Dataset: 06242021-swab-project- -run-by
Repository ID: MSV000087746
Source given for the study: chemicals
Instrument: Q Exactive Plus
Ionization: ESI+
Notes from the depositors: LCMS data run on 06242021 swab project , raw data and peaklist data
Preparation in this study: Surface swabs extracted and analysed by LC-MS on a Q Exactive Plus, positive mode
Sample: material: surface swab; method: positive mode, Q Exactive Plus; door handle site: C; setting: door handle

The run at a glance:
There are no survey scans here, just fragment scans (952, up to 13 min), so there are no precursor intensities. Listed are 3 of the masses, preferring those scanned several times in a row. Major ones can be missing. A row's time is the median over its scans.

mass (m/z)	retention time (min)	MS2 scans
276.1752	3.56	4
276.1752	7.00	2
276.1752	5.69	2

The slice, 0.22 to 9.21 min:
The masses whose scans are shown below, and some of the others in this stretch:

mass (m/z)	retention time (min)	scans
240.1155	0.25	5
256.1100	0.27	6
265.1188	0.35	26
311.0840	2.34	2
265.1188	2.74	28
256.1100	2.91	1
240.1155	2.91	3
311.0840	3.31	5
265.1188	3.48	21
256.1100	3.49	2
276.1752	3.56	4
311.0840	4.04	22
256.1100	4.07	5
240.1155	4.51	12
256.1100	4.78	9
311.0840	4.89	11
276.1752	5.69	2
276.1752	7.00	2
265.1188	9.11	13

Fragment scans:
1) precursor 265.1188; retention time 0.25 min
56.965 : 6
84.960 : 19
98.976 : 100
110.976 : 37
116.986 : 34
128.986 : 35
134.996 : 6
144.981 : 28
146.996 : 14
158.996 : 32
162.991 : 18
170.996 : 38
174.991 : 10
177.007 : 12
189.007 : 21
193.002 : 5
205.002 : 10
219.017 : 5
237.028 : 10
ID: Probably not a sample metabolite as such: calcium adduct ion, CaC7H21N4O4+.

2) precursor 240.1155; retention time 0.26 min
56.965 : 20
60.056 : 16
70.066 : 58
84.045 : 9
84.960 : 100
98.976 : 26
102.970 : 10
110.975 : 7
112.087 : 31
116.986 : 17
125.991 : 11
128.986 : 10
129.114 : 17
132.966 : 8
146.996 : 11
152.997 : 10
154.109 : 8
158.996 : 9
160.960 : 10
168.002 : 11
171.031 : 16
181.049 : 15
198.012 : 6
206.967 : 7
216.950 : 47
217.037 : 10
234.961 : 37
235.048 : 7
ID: Probably not a sample metabolite as such: calcium adduct ion, CaC10H20N2O2+.

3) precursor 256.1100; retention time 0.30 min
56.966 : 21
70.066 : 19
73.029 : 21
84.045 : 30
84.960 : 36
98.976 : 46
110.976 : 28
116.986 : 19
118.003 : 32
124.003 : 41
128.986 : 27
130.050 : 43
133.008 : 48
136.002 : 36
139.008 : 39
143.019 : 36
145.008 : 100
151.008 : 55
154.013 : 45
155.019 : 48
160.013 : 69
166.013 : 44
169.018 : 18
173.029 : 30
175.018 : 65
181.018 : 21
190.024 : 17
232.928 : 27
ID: Reads as inorganic or metal-containing ion. This scan alone may not settle the call.

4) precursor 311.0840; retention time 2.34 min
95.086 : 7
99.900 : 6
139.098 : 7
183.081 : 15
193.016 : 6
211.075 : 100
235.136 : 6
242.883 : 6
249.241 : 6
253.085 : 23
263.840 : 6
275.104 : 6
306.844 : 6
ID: Probably not a sample metabolite as such: calcium adduct ion, CaC16H17NO3+. This scan alone may not settle the call.

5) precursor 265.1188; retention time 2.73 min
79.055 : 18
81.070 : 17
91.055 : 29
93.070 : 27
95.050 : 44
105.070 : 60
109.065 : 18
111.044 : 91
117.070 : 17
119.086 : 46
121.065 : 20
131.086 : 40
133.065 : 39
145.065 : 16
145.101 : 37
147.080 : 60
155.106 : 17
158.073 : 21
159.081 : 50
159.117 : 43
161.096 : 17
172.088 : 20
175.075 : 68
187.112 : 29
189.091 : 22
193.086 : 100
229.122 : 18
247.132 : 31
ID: The ion is C13H17N2O4+. This scan alone may not settle the call.
Peaks: 79.055 = C6H7+; 81.070 = C6H9+; 91.055 = C7H7+; 93.070 = C7H9+; 95.050 = C6H7O+; 105.070 = C8H9+; 109.065 = C7H9O+; 111.044 = C6H7O2+; 117.070 = C9H9+; 119.086 = C9H11+; 121.065 = C8H9O+; 131.086 = C10H11+; 133.065 = C9H9O+; 145.065 = C10H9O+; 145.101 = C11H13+; 147.080 = C10H11O+; 155.106 = C9H15O2+; 158.073 = C11H10O+•; 159.081 = C11H11O+; 159.117 = C12H15+; 161.096 = C11H13O+; 172.088 = C12H12O+•; 175.075 = C11H11O2+ (C2H6N2O2 lost); 189.091 = C12H13O2+ (CH4N2O2 lost); 193.086 = C11H13O3+ (C2H4N2O lost)

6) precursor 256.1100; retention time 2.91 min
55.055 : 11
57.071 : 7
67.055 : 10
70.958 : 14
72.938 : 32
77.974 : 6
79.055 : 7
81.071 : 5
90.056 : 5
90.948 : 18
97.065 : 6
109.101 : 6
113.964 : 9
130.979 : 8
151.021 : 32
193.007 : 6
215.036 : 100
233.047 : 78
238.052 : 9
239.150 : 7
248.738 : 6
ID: Probably not a sample metabolite as such: iron adduct ion, FeC10H25O2Na+.

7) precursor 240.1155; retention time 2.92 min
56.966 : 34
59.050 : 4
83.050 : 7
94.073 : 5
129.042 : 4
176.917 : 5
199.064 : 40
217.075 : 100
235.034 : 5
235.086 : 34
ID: Reads as metal adduct ion.

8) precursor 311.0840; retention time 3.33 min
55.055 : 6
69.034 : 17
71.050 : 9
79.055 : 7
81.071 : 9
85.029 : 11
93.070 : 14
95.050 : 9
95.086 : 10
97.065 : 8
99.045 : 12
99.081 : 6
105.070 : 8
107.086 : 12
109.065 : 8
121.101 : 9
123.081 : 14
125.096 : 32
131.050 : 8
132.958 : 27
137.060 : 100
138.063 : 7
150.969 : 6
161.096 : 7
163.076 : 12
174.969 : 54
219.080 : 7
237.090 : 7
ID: Low-mass fragments fit 109.065 C7H9O+, 107.086 C8H11+, 105.070 C8H9+, 99.081 C6H11O+, 99.045 C5H7O2+, 97.065 C6H9O+, 95.086 C7H11+, 95.050 C6H7O+, 93.070 C7H9+.

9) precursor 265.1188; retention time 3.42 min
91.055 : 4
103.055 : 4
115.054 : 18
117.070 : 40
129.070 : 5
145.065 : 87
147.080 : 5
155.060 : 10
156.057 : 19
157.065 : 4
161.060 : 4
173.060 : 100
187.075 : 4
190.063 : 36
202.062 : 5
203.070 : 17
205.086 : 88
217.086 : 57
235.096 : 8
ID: C13H17N2O4+; most likely C13H16N2O4 as [M+H]+. No structure assigned.
Peaks: 91.055 = C7H7+; 103.055 = C8H7+; 115.054 = C9H7+; 117.070 = C9H9+; 129.070 = C10H9+; 145.065 = C10H9O+; 147.080 = C10H11O+; 155.060 = C10H7N2+; 156.057 = C11H8O+•; 173.060 = C11H9O2+ (C2H8N2O2 lost); 187.075 = C12H11O2+ (CH6N2O2 lost); 190.063 = C11H10O3+•; 203.070 = C12H11O3+ (CH6N2O lost); 205.086 = C12H13O3+ (CH4N2O lost)

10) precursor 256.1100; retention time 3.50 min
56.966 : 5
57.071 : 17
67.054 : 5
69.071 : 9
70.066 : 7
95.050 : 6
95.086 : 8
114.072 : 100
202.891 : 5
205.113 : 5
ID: Low-mass fragments fit 95.050 C6H7O+, 67.054 C5H7+.

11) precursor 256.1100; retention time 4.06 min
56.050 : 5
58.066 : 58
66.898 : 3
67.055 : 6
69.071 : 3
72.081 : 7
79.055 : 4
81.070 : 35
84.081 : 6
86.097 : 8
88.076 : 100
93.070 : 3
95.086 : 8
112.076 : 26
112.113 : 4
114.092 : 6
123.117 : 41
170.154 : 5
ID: Tentative composition C13H19ClNO2+. The call may need more than this one scan.
Peaks: 56.050 = C3H6N+; 58.066 = C3H8N+; 67.055 = C5H7+; 72.081 = C4H10N+; 79.055 = C6H7+; 81.070 = C6H9+; 84.081 = C5H10N+; 86.097 = C5H12N+; 88.076 = C4H10NO+; 95.086 = C7H11+; 112.076 = C6H10NO+; 114.092 = C6H12NO+; 123.117 = C9H15+
Chance of each structure for C13H18ClNO2 [M+H]+: Radafaxine, CC1NC(C)(C)COC1(O)c1cccc(Cl)c1, p=14%; hydroxybupropion, CC(NC(C)(C)CO)C(=O)c1cccc(Cl)c1, p=3%; other, p=83%

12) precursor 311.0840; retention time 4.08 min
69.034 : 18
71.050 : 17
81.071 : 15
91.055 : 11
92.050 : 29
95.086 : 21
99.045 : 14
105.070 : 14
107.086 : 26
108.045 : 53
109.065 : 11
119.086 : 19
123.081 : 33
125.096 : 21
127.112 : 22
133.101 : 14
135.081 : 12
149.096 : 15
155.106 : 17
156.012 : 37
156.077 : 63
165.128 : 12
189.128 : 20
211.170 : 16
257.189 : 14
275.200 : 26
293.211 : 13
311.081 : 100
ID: Low-mass fragments fit 119.086 C9H11+, 109.065 C7H9O+, 108.045 C6H6NO+, 107.086 C8H11+, 105.070 C8H9+, 99.045 C5H7O2+, 92.050 C6H6N+, 91.055 C7H7+.

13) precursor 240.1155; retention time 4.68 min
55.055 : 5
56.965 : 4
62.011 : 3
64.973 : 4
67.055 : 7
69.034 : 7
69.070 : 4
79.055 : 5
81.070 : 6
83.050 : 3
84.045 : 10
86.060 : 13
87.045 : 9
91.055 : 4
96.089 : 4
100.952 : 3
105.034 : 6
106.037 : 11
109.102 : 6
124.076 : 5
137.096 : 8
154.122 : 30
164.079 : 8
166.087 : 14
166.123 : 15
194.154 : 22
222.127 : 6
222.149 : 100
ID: Low-mass fragments fit 166.123 C10H16NO+, 154.122 C9H16NO+, 137.096 C9H13O+, 124.076 C7H10NO+, 109.102 C8H13+, 86.060 C4H8NO+, 84.045 C4H6NO+, 81.070 C6H9+.

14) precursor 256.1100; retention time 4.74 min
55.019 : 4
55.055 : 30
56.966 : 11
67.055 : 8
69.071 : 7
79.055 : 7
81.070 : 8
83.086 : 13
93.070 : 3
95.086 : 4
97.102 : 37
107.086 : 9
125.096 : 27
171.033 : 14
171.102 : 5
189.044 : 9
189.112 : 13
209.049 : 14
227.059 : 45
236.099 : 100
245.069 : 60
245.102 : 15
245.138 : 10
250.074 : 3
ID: Low-mass fragments fit 125.096 C8H13O+, 107.086 C8H11+, 97.102 C7H13+, 83.086 C6H11+, 81.070 C6H9+.

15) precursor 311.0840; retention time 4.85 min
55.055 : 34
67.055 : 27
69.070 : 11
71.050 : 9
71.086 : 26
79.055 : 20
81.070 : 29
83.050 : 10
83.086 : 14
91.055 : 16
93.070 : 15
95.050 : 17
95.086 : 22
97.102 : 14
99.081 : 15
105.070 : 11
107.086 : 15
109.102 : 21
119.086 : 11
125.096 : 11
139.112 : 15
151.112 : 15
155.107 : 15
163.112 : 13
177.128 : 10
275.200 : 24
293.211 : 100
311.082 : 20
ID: Low-mass fragments fit 119.086 C9H11+, 109.102 C8H13+, 107.086 C8H11+, 105.070 C8H9+, 99.081 C6H11O+, 97.102 C7H13+, 95.086 C7H11+, 93.070 C7H9+, 91.055 C7H7+, 83.086 C6H11+.

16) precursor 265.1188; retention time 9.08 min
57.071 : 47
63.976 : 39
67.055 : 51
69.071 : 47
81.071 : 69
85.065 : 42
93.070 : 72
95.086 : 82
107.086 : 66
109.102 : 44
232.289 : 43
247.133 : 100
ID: The ion is C13H17N2O4+. This scan alone may not settle the call.
Peaks: 57.071 = C4H9+; 67.055 = C5H7+; 69.071 = C5H9+; 81.071 = C6H9+; 85.065 = C5H9O+; 93.070 = C7H9+; 95.086 = C7H11+; 107.086 = C8H11+; 109.102 = C8H13+

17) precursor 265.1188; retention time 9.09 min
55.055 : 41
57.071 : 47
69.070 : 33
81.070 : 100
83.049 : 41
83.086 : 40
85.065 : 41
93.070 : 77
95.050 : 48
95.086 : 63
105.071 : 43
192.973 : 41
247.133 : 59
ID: Tentative composition C13H17N2O4+.
Peaks: 55.055 = C4H7+; 57.071 = C4H9+; 69.070 = C5H9+; 81.070 = C6H9+; 83.049 = C5H7O+; 83.086 = C6H11+; 85.065 = C5H9O+; 93.070 = C7H9+; 95.050 = C6H7O+; 95.086 = C7H11+; 105.071 = C8H9+

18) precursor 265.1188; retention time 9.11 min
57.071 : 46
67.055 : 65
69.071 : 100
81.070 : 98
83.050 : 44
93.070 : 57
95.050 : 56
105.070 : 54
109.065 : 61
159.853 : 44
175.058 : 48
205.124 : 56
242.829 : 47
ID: Tentative composition C13H17N2O4+.
Peaks: 57.071 = C4H9+; 67.055 = C5H7+; 69.071 = C5H9+; 81.070 = C6H9+; 83.050 = C5H7O+; 93.070 = C7H9+; 95.050 = C6H7O+; 105.070 = C8H9+; 109.065 = C7H9O+

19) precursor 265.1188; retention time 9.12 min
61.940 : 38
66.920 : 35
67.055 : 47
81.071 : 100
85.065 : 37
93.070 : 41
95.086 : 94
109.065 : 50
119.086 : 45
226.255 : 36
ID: Tentative composition C13H17N2O4+.
Peaks: 67.055 = C5H7+; 81.071 = C6H9+; 85.065 = C5H9O+; 93.070 = C7H9+; 95.086 = C7H11+; 109.065 = C7H9O+; 119.086 = C9H11+

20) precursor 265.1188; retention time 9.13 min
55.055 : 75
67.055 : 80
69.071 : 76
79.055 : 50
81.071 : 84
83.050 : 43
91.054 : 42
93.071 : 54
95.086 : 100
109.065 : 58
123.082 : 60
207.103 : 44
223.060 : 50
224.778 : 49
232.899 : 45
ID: Tentative composition C13H17N2O4+.
Peaks: 55.055 = C4H7+; 67.055 = C5H7+; 69.071 = C5H9+; 79.055 = C6H7+; 81.071 = C6H9+; 83.050 = C5H7O+; 91.054 = C7H7+; 93.071 = C7H9+; 95.086 = C7H11+; 109.065 = C7H9O+
Chance of each structure for C13H16N2O4 [M+H]+: CCOC(=O)C1C(=O)C(=[N+]=[N-])C(=O)C2CCCCC21, p=14%; other, p=86%

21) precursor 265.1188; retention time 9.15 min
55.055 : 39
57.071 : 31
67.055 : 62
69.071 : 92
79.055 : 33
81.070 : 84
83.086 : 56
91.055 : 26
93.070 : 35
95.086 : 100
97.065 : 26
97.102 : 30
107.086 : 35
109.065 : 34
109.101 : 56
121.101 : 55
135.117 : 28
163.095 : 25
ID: The ion is C13H17N2O4+. This scan alone may not settle the call.
Peaks: 55.055 = C4H7+; 57.071 = C4H9+; 67.055 = C5H7+; 69.071 = C5H9+; 79.055 = C6H7+; 81.070 = C6H9+; 83.086 = C6H11+; 91.055 = C7H7+; 93.070 = C7H9+; 95.086 = C7H11+; 97.065 = C6H9O+; 97.102 = C7H13+; 107.086 = C8H11+; 109.065 = C7H9O+; 109.101 = C8H13+; 121.101 = C9H13+; 135.117 = C10H15+

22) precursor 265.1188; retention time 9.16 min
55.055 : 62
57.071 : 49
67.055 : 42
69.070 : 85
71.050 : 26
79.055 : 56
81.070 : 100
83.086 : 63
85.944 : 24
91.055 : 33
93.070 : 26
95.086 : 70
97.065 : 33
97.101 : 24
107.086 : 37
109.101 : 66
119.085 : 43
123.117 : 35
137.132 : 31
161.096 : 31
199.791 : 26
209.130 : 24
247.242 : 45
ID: The ion is C13H17N2O4+. This scan alone may not settle the call.
Peaks: 55.055 = C4H7+; 57.071 = C4H9+; 67.055 = C5H7+; 69.070 = C5H9+; 71.050 = C4H7O+; 79.055 = C6H7+; 81.070 = C6H9+; 83.086 = C6H11+; 91.055 = C7H7+; 93.070 = C7H9+; 95.086 = C7H11+; 97.065 = C6H9O+; 97.101 = C7H13+; 107.086 = C8H11+; 109.101 = C8H13+; 119.085 = C9H11+; 123.117 = C9H15+; 137.132 = C10H17+; 161.096 = C11H13O+

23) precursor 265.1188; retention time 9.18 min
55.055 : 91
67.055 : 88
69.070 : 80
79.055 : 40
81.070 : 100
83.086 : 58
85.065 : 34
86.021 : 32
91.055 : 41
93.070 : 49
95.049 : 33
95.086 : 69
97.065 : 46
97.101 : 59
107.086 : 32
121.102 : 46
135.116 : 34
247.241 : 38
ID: The ion is C13H17N2O4+. This scan alone may not settle the call.
Peaks: 55.055 = C4H7+; 67.055 = C5H7+; 69.070 = C5H9+; 79.055 = C6H7+; 81.070 = C6H9+; 83.086 = C6H11+; 85.065 = C5H9O+; 91.055 = C7H7+; 93.070 = C7H9+; 95.049 = C6H7O+; 95.086 = C7H11+; 97.065 = C6H9O+; 97.101 = C7H13+; 107.086 = C8H11+; 121.102 = C9H13+; 135.116 = C10H15+

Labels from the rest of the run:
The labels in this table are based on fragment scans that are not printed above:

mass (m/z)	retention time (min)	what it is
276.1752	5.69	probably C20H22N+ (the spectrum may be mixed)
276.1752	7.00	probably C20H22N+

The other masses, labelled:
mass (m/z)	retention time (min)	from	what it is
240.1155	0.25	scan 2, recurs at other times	probably a calcium adduct ion (perhaps background, or a peak's tail)
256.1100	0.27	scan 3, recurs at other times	probably an inorganic or metal-containing ion (perhaps background, or a peak's tail)
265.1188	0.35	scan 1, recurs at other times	probably a calcium adduct ion (perhaps background, or a peak's tail)
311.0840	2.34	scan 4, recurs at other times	probably a calcium adduct ion (perhaps background, or a peak's tail)
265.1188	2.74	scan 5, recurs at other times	probably C13H17N2O4+ (perhaps background, or a peak's tail)
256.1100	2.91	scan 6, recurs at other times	probably an iron adduct ion (perhaps background, or a peak's tail)
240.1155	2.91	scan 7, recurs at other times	probably a metal adduct ion (perhaps background, or a peak's tail)
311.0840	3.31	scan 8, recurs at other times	no label (perhaps background, or a peak's tail)
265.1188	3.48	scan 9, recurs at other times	probably C13H16N2O4 [M+H]+ (perhaps background, or a peak's tail)
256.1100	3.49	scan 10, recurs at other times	no label (perhaps background, or a peak's tail)
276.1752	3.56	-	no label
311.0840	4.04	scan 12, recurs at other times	no label (perhaps background, or a peak's tail)
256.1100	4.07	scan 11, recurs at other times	tentatively C13H19ClNO2+ (perhaps background, or a peak's tail)
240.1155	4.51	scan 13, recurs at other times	no label (perhaps background, or a peak's tail)
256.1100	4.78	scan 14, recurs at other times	no label (perhaps background, or a peak's tail)
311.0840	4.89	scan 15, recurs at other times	no label (perhaps background, or a peak's tail)
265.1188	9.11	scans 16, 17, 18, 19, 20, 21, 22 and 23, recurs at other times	probably C13H17N2O4+ (perhaps background, or a peak's tail)